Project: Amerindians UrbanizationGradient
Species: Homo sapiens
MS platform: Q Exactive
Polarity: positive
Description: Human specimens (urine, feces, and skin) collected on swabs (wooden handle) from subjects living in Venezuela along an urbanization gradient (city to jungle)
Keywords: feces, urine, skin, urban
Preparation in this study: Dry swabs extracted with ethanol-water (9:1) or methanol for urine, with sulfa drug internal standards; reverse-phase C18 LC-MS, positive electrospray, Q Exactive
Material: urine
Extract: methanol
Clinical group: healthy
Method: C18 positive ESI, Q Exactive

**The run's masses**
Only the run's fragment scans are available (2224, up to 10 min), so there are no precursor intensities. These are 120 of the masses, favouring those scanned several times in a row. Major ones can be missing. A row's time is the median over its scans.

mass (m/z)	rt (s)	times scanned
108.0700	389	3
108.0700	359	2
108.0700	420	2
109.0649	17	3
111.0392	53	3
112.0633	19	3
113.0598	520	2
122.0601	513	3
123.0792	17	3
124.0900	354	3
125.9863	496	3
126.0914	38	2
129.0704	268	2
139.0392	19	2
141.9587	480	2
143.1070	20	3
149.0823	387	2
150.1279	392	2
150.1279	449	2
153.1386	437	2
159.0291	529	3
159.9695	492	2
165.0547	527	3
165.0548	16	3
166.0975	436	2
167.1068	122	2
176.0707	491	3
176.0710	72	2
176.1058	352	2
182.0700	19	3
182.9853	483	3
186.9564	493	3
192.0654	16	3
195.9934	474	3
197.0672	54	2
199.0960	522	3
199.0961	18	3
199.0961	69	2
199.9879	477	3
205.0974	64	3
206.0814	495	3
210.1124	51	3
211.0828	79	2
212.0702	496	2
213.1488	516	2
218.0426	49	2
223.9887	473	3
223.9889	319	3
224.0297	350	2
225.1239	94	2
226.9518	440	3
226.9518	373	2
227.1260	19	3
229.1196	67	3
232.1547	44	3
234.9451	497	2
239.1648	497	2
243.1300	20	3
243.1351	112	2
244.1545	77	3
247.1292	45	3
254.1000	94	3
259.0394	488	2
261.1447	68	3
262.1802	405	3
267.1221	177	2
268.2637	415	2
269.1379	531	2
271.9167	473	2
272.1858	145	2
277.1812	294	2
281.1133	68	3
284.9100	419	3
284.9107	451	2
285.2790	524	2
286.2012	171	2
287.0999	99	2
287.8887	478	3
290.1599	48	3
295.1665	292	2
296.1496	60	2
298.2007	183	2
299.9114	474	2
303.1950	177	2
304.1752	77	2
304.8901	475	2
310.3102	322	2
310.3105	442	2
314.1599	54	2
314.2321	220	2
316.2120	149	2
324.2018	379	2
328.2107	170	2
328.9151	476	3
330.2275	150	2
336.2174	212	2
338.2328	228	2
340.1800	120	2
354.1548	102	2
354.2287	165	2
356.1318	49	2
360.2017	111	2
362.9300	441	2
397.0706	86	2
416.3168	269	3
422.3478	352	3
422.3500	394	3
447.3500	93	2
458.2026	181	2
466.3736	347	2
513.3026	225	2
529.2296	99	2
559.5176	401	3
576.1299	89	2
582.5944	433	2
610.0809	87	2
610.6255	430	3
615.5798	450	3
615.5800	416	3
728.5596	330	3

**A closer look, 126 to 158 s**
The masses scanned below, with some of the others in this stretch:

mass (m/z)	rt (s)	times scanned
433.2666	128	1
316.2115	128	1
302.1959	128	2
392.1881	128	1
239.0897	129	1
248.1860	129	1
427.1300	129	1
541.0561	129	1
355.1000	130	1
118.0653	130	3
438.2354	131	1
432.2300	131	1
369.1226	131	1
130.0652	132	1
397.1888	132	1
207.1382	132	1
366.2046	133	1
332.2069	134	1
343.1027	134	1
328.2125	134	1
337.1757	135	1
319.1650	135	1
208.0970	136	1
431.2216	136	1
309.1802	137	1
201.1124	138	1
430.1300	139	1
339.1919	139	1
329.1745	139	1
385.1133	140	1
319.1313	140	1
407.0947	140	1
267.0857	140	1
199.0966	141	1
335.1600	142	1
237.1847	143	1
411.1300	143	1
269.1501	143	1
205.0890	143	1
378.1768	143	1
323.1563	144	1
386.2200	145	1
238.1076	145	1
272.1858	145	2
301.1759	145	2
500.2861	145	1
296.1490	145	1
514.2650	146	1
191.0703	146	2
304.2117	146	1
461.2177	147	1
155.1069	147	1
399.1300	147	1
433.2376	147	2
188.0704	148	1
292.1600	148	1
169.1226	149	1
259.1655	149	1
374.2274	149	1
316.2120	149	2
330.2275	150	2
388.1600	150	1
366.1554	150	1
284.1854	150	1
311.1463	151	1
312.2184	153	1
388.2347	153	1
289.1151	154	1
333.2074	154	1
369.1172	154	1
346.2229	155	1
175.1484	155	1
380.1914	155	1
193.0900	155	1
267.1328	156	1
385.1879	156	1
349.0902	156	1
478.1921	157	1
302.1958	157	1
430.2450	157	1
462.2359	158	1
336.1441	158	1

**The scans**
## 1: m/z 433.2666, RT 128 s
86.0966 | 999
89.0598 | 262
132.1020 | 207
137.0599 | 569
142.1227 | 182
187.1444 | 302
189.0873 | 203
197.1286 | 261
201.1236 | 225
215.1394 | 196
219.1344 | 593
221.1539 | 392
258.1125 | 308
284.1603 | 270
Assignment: C19H37N4O7+; most likely C19H36N4O7 as [M+H]+. No structure assigned. Estimated probability 0.93. Class: Polypeptides.
Annotated peaks: 284.1603: C13H22N3O4+ | 221.1539: C14H21O2+ | 219.1344: C9H19N2O4+ | 215.1394: C10H19N2O3+ | 201.1236: C9H17N2O3+ | 197.1286: C10H17N2O2+ | 189.0873: C7H13N2O4+ | 187.1444: C9H19N2O2+ | 142.1227: C8H16NO+ | 137.0599: C8H9O2+ | 132.1020: C6H14NO2+ | 89.0598: C4H9O2+ | 86.0966: C5H12N+

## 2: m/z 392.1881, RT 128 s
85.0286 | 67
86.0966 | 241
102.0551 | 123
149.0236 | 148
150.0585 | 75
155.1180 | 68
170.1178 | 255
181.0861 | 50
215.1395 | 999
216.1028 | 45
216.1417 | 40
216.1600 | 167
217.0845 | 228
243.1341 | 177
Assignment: Small ions: 102.0551 C4H8NO2+, 86.0966 C5H12N+, 85.0286 C4H5O2+.

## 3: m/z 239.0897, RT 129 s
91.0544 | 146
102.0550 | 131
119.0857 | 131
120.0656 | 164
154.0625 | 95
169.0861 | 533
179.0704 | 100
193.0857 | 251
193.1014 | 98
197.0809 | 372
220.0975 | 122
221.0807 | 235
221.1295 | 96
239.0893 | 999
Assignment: Best ion formula, uncertain: C10H16NaO5+. Another ion of the same compound would help confirm this. Estimated probability 0.72.
Annotated peaks: 239.0893: C10H16NaO5+ (precursor) | 197.0809: C10H13O4+ | 179.0704: C10H11O3+ | 169.0861: C9H13O3+ | 154.0625: C8H10O3+• | 119.0857: C9H11+ | 91.0544: C7H7+

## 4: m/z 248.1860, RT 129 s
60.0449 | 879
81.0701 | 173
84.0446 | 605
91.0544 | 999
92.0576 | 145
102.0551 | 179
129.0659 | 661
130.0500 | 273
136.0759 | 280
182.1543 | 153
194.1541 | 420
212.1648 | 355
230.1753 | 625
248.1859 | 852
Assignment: A weak lead: SPB 12:1;O4, C12H25NO4, [M+H]+. Estimated probability 0.56.
Annotated peaks: 248.1859: C12H26NO4+ (precursor) | 230.1753: C12H24NO3+ | 212.1648: C12H22NO2+ | 194.1541: C12H20NO+ | 182.1543: C11H20NO+ | 136.0759: C8H10NO+ | 130.0500: C5H8NO3+ | 102.0551: C4H8NO2+ | 91.0544: C7H7+ | 84.0446: C4H6NO+ | 81.0701: C6H9+ | 60.0449: C2H6NO+

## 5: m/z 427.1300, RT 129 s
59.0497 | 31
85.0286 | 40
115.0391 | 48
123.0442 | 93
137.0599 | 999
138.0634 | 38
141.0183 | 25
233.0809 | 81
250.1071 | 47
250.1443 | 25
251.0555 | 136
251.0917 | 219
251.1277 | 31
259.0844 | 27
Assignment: Tentative formulas, best first: C15H28N2O8PS+, score 0.24.

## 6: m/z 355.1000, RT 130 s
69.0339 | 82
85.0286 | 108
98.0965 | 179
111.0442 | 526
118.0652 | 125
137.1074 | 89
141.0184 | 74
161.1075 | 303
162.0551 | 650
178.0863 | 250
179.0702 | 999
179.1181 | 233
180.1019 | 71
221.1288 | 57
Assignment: Small ions: 161.1075 C10H13N2+, 137.1074 C8H13N2+, 118.0652 C8H8N+, 98.0965 C6H12N+, 85.0286 C4H5O2+, 69.0339 C4H5O+. Tentative formulas, best first: C12H15N6O7+, score 0.41.

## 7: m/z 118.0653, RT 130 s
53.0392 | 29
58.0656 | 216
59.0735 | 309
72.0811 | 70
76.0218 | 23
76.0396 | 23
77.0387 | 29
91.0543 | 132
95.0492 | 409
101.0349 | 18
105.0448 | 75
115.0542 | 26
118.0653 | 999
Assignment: Ion formula C8H8N+; adduct and structure open.

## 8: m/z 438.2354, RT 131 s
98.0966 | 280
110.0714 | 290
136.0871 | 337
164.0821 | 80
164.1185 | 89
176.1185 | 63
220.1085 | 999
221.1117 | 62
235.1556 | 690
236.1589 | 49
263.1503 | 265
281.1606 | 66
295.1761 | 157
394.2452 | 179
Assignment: Losses from the precursor: CO2 to 394.2452, C8H13NO5 to 235.1556. Small ions: 136.0871 C7H10N3+, 98.0966 C6H12N+. Tentative formulas, best first: C20H32N5O6+, score 0.14.

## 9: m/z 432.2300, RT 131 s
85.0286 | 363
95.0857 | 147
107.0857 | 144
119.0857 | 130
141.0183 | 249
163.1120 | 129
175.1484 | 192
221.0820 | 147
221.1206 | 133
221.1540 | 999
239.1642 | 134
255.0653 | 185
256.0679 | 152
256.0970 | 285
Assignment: Small ions: 119.0857 C9H11+, 107.0857 C8H11+, 95.0857 C7H11+, 85.0286 C4H5O2+. Tentative formulas, best first: C24H35NO4P+, score 0.21.

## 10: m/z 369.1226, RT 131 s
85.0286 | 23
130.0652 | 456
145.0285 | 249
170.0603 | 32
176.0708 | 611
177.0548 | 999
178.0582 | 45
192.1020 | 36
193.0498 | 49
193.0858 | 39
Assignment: Small ions: 130.0652 C9H8N+. Tentative formulas, best first: C15H21N4O5S+, score 0.32.

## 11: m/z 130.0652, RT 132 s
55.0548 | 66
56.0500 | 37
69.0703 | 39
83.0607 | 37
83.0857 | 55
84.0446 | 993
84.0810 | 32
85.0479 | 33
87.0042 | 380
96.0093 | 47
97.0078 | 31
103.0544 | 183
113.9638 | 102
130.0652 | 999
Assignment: Best ion formula, uncertain: C9H8N+. Possibly formed in the source.

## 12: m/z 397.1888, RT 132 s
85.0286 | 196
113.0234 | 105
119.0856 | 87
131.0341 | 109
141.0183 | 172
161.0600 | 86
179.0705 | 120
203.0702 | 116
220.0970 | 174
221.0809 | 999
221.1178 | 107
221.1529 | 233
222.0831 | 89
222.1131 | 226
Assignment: C20H29O8+; most likely C20H28O8 as [M+H]+. No structure assigned. Estimated probability 0.79.
Annotated peaks: 221.1529: C14H21O2+ | 221.1178: C13H17O3+ | 221.0809: C12H13O4+ | 203.0702: C12H11O3+ | 179.0705: C10H11O3+ | 161.0600: C10H9O2+ | 141.0183: C6H5O4+ | 131.0341: C5H7O4+ | 119.0856: C9H11+ | 113.0234: C5H5O3+ | 85.0286: C4H5O2+

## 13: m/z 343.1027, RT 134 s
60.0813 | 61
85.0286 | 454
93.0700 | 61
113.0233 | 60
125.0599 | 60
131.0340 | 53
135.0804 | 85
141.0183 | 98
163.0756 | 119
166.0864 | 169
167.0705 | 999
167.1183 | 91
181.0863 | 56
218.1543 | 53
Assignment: C15H19O9+; most likely C15H18O9 as [M+H]+. No structure assigned. Estimated probability 0.96. Class: Organooxygen compounds.
Annotated peaks: 181.0863: C10H13O3+ | 167.0705: C9H11O3+ | 163.0756: C10H11O2+ | 141.0183: C6H5O4+ | 135.0804: C9H11O+ | 131.0340: C5H7O4+ | 125.0599: C7H9O2+ | 113.0233: C5H5O3+ | 93.0700: C7H9+ | 85.0286: C4H5O2+

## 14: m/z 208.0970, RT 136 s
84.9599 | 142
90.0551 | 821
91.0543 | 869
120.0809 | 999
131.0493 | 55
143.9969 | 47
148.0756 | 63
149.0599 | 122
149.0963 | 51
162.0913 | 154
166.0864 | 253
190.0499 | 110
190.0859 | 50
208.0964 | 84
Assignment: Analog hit: a known compound | O=C(Cc1ccccc1)NC(Cc1ccccc1)C(=O)O | [M+H]+ | delta -76.0313 | -C6H4. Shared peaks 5, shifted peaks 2. Likely C11H13NO3, observed as [M+H]+. The link is tentative.
Annotated peaks: 208.0964: C11H14NO3+ (precursor) | 166.0864: C9H12NO2+ | 162.0913: C10H12NO+ | 149.0599: C9H9O2+ | 131.0493: C9H7O+ | 120.0809: C8H10N+ | 91.0543: C7H7+ | 90.0551: C3H8NO2+

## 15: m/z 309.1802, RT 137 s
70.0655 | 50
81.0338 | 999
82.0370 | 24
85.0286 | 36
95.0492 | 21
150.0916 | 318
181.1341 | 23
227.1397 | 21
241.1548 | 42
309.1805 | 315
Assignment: C16H25N2O4+; most likely C16H24N2O4 as [M+H]+. No structure assigned. Estimated probability 0.95. Class: Carboxylic acids and derivatives.
Annotated peaks: 309.1805: C16H25N2O4+ (precursor) | 241.1548: C12H21N2O3+ | 150.0916: C9H12NO+ | 81.0338: C5H5O+ | 70.0655: C4H8N+
Structure candidates for C16H24N2O4 [M+H]+, most likely first: CCC(C)C(NC(=O)C1CCCN1Cc1ccco1)C(=O)O (in silico) 0.07 | CC(C)CC(NC(=O)C1CCCN1Cc1ccco1)C(=O)O (in silico) 0.04 | none of these 0.89

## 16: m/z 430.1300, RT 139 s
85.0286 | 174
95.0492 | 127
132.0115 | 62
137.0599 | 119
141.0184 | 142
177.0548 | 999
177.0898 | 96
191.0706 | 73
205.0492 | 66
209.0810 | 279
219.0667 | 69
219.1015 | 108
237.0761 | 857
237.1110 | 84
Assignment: Small ions: 85.0286 C4H5O2+.

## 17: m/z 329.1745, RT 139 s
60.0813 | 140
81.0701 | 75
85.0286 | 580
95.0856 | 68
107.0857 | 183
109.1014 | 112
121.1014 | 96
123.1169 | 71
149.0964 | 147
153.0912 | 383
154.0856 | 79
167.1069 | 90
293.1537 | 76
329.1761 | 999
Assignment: Ion formula C20H25O4+; adduct and structure open. Estimated probability 0.96.
Annotated peaks: 329.1761: C20H25O4+ (precursor) | 293.1537: C20H21O2+ | 167.1069: C10H15O2+ | 153.0912: C9H13O2+ | 149.0964: C10H13O+ | 123.1169: C9H15+ | 121.1014: C9H13+ | 109.1014: C8H13+ | 107.0857: C8H11+ | 95.0856: C7H11+ | 85.0286: C4H5O2+ | 81.0701: C6H9+

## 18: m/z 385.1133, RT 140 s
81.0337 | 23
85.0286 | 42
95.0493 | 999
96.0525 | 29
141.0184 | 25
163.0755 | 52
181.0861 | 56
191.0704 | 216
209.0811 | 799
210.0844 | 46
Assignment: Ion formula C17H21O10+; adduct and structure open. Estimated probability 0.94.
Annotated peaks: 209.0811: C11H13O4+ | 191.0704: C11H11O3+ | 181.0861: C10H13O3+ | 163.0755: C10H11O2+ | 95.0493: C6H7O+ | 85.0286: C4H5O2+

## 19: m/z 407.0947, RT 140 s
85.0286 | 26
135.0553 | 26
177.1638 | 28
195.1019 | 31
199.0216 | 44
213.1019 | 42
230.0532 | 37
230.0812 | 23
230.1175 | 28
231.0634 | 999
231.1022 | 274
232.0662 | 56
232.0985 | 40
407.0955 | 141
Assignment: C17H20NaO10+; most likely C17H20O10 as [M+Na]+. No structure assigned. Another ion of the same compound would help confirm this. Estimated probability 0.86.
Annotated peaks: 407.0955: C17H20NaO10+ (precursor) | 231.1022: C14H15O3+ | 231.0634: C11H12NaO4+ | 199.0216: C6H8NaO6+

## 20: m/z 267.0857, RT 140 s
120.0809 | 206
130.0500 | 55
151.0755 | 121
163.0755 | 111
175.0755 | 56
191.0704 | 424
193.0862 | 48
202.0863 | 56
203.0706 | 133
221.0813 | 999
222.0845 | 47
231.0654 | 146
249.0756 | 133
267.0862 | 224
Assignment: Best formula C13H14O6 as [M+H]+; not identified further.
Annotated peaks: 267.0862: C13H15O6+ (precursor) | 249.0756: C13H13O5+ | 231.0654: C13H11O4+ | 221.0813: C12H13O4+ | 203.0706: C12H11O3+ | 193.0862: C11H13O3+ | 191.0704: C11H11O3+ | 175.0755: C11H11O2+ | 163.0755: C10H11O2+ | 151.0755: C9H11O2+

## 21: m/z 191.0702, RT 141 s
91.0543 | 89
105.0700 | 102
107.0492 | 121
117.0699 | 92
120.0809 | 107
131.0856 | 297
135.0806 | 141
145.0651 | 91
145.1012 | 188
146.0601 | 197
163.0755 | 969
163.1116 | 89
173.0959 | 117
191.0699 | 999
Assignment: Precursor ion composition C11H11O3+; no structure assigned.
Annotated peaks: 191.0699: C11H11O3+ (precursor) | 163.0755: C10H11O2+ | 145.0651: C10H9O+ | 135.0806: C9H11O+ | 117.0699: C9H9+ | 107.0492: C7H7O+ | 105.0700: C8H9+ | 91.0543: C7H7+

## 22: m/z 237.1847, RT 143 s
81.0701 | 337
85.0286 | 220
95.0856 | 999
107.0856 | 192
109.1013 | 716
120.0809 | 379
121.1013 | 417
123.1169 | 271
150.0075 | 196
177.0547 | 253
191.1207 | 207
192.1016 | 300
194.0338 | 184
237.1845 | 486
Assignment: Tentative formulas, best first: C15H25O2+, score 0.80. Assuming C15H25O2+: assigned product ions: 123.1169 C9H15+, 121.1013 C9H13+, 109.1013 C8H13+, 107.0856 C8H11+, 95.0856 C7H11+, 85.0286 C4H5O2+, 81.0701 C6H9+.

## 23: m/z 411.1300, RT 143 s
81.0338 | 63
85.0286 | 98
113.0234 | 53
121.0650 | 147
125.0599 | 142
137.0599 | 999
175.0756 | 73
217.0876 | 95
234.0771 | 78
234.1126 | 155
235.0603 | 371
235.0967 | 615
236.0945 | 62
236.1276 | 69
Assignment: Best ion formula, uncertain: C19H23O10+. A better scan would help confirm this. Estimated probability 0.87.
Annotated peaks: 235.0967: C13H15O4+ | 235.0603: C12H11O5+ | 175.0756: C11H11O2+ | 137.0599: C8H9O2+ | 125.0599: C7H9O2+ | 121.0650: C8H9O+ | 113.0234: C5H5O3+ | 85.0286: C4H5O2+ | 81.0338: C5H5O+

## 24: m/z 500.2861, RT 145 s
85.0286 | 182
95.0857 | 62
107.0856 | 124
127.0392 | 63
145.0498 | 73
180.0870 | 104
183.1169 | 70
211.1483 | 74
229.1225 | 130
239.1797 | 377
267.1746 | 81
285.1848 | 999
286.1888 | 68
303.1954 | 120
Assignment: C25H42NO9+; most likely C25H38O9 as [M+NH4]+. No structure assigned. Estimated probability 0.74. Class: Prenol lipids.
Annotated peaks: 303.1954: C19H27O3+ | 267.1746: C19H23O+ | 239.1797: C18H23+ | 229.1225: C15H17O2+ | 211.1483: C16H19+ | 183.1169: C14H15+ | 180.0870: C6H14NO5+ | 145.0498: C6H9O4+ | 127.0392: C6H7O3+ | 107.0856: C8H11+ | 95.0857: C7H11+ | 85.0286: C4H5O2+
Structure candidates for C25H38O9 [M+NH4]+, most likely first: 2-Glucopyranosylatractyligenin, C=C1C2CCC3C4(C)CC(OC5OC(CO)C(O)C(O)C5O)CC(C(=O)O)C4CCC3(C2)C1O 0.31 | none of these 0.69

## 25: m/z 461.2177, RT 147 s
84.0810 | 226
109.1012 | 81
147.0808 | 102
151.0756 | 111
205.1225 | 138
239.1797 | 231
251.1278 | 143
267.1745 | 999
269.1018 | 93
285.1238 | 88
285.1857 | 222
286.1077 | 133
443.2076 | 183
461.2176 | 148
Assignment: Losses from the precursor: H2O to 443.2076, C6H8O6 to 285.1857. Small ions: 109.1012 C8H13+, 84.0810 C5H10N+. Tentative formulas, best first: C26H29N4O4+, score 0.50.

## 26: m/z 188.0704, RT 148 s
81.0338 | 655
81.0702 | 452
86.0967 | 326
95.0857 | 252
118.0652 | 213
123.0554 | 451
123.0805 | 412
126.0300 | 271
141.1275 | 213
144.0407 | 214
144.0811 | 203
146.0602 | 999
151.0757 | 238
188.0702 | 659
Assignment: Ion formula C11H10NO2+; adduct and structure open.

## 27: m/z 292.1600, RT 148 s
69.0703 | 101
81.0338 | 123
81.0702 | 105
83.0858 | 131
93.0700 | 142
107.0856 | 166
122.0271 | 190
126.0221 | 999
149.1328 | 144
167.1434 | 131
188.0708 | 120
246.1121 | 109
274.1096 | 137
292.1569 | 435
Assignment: Small ions: 83.0858 C6H11+, 81.0702 C6H9+, 81.0338 C5H5O+, 69.0703 C5H9+.

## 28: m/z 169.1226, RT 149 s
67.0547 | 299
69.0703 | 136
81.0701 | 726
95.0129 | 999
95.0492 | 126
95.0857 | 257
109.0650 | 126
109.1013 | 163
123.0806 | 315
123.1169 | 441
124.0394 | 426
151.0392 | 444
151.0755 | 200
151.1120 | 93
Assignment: C10H17O2+; most likely C10H16O2 as [M+H]+. No structure assigned. Estimated probability 0.78.
Annotated peaks: 151.1120: C10H15O+ | 123.1169: C9H15+ | 123.0806: C8H11O+ | 109.1013: C8H13+ | 109.0650: C7H9O+ | 95.0857: C7H11+ | 95.0492: C6H7O+ | 81.0701: C6H9+ | 69.0703: C5H9+ | 67.0547: C5H7+

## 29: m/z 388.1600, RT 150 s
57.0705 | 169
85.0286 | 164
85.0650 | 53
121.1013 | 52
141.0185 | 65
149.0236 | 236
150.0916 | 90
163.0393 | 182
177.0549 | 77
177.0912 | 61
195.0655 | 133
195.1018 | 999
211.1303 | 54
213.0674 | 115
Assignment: Best ion formula, uncertain: C17H26NO9+. Estimated probability 0.60.
Annotated peaks: 195.1018: C11H15O3+ | 195.0655: C10H11O4+ | 177.0912: C11H13O2+ | 177.0549: C10H9O3+ | 163.0393: C9H7O3+ | 150.0916: C9H12NO+ | 149.0236: C8H5O3+ | 141.0185: C6H5O4+ | 121.1013: C9H13+ | 85.0650: C5H9O+ | 85.0286: C4H5O2+ | 57.0705: C4H9+

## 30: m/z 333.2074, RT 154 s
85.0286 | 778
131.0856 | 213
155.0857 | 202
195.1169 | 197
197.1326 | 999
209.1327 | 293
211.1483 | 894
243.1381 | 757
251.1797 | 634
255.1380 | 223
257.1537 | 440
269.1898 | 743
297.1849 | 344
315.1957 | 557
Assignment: C20H29O4+; most likely C20H28O4 as [M+H]+. No structure assigned. Estimated probability 0.78.
Annotated peaks: 315.1957: C20H27O3+ | 297.1849: C20H25O2+ | 269.1898: C19H25O+ | 257.1537: C17H21O2+ | 255.1380: C17H19O2+ | 251.1797: C19H23+ | 243.1381: C16H19O2+ | 211.1483: C16H19+ | 197.1326: C15H17+ | 155.0857: C12H11+ | 131.0856: C10H11+ | 85.0286: C4H5O2+
Structure candidates for C20H28O4 [M+H]+, most likely first: CC(C)(O)c1ccc2c(c1)C(O)CC1C(C)(C(=O)O)CCCC21C 0.15 | CC12CCC3C(C(C(=O)O)C=C4CC(O)CCC43C)C1CCC2=O 0.04 | none of these 0.81

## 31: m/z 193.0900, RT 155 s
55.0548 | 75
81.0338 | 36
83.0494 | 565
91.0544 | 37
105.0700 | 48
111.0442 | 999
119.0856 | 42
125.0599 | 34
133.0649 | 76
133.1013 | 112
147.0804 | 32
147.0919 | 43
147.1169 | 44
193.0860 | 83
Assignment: Small ions: 55.0548 C4H7+. Tentative formulas, best first: C8H17O3S+, score 0.30.

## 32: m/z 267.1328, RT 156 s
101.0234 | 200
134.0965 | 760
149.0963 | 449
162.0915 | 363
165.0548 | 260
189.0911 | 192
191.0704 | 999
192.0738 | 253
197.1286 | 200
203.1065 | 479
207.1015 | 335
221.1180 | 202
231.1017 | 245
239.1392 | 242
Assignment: Best ion formula, uncertain: C13H19N2O4+. A better scan would help confirm this. Estimated probability 0.58.
Annotated peaks: 239.1392: C12H19N2O3+ | 207.1015: C12H15O3+ | 197.1286: C10H17N2O2+ | 191.0704: C11H11O3+ | 189.0911: C12H13O2+ | 165.0548: C9H9O3+ | 162.0915: C10H12NO+ | 149.0963: C10H13O+ | 134.0965: C9H12N+ | 101.0234: C4H5O3+

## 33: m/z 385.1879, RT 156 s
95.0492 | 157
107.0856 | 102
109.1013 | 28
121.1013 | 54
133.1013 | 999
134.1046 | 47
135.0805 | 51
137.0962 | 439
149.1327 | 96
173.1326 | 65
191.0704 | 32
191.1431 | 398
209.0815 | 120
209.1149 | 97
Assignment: C19H29O8+; most likely C19H28O8 as [M+H]+. No structure assigned. A better scan would help confirm this. Estimated probability 0.77.
Annotated peaks: 209.0815: C11H13O4+ | 191.1431: C13H19O+ | 173.1326: C13H17+ | 149.1327: C11H17+ | 137.0962: C9H13O+ | 135.0805: C9H11O+ | 133.1013: C10H13+ | 121.1013: C9H13+ | 107.0856: C8H11+ | 95.0492: C6H7O+

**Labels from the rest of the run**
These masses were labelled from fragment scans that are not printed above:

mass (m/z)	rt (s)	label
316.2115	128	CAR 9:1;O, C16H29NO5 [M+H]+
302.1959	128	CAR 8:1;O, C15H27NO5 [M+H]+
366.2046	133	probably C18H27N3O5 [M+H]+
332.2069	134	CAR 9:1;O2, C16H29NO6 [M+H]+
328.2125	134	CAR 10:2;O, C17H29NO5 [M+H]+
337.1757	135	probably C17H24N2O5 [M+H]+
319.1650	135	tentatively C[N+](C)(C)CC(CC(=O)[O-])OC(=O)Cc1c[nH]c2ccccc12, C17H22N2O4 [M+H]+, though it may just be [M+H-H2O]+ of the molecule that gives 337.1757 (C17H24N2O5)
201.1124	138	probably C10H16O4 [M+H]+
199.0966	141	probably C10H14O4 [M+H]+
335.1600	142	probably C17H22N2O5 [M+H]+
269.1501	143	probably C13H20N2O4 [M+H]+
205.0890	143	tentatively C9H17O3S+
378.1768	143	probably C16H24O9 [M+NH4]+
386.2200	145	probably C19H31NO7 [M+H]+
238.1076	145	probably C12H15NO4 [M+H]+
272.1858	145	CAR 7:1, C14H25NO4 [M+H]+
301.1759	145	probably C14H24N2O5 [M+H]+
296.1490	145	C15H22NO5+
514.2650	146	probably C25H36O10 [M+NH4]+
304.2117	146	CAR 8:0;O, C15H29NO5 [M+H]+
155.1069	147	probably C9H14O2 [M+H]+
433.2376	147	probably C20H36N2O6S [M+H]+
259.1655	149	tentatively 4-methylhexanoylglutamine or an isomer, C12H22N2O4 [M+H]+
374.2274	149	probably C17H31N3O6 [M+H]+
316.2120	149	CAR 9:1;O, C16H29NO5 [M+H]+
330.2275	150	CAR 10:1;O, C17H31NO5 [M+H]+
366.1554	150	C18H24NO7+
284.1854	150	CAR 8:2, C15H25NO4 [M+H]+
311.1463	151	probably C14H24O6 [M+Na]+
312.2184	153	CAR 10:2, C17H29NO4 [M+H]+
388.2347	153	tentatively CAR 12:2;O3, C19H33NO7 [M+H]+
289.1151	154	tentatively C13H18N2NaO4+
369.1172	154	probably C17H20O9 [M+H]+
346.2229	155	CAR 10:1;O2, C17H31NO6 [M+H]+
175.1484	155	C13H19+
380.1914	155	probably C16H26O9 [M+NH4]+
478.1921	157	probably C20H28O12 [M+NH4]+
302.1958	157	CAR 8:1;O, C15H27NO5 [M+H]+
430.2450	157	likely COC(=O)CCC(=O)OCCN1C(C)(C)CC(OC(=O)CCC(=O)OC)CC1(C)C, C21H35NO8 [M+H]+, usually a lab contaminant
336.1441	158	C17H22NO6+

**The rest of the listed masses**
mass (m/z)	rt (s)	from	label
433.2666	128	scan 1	probably C19H36N4O7 [M+H]+
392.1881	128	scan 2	not assigned
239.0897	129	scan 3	tentatively C10H16NaO5+
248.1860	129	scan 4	tentatively SPB 12:1;O4, C12H25NO4 [M+H]+
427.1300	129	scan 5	not assigned
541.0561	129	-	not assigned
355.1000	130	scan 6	not assigned
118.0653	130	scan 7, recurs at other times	probably C8H8N+ (perhaps background, or a peak's tail)
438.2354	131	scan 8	not assigned
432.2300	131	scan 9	not assigned
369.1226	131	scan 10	not assigned
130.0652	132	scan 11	tentatively C9H8N+
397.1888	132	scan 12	probably C20H28O8 [M+H]+
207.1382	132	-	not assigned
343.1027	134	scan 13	probably C15H18O9 [M+H]+
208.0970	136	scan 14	probably C11H13NO3 [M+H]+
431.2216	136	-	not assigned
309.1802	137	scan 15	probably C16H24N2O4 [M+H]+
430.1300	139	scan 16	not assigned
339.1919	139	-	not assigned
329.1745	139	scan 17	C20H25O4+
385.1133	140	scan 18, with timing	probably [M+H]+ of the molecule that gives 407.0947 (C17H20O10)
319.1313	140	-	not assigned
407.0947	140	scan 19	probably C17H20O10 [M+Na]+
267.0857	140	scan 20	probably C13H14O6 [M+H]+
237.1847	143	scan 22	not assigned
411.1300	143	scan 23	tentatively C19H23O10+
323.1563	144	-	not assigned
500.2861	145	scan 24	probably C25H38O9 [M+NH4]+
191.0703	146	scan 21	C11H11O3+
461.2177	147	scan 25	not assigned
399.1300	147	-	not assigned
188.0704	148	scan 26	probably C11H10NO2+
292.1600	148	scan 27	not assigned
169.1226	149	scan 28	probably C10H16O2 [M+H]+
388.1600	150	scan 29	tentatively C17H26NO9+
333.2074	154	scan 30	probably C20H28O4 [M+H]+
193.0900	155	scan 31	not assigned
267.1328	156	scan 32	tentatively C13H19N2O4+
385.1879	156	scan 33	probably C19H28O8 [M+H]+
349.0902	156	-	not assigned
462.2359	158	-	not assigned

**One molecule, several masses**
- At 140 s, 2 masses probably come from one molecule, C17H20O10: 407.0947 [M+Na]+ and 385.1133 [M+H]+.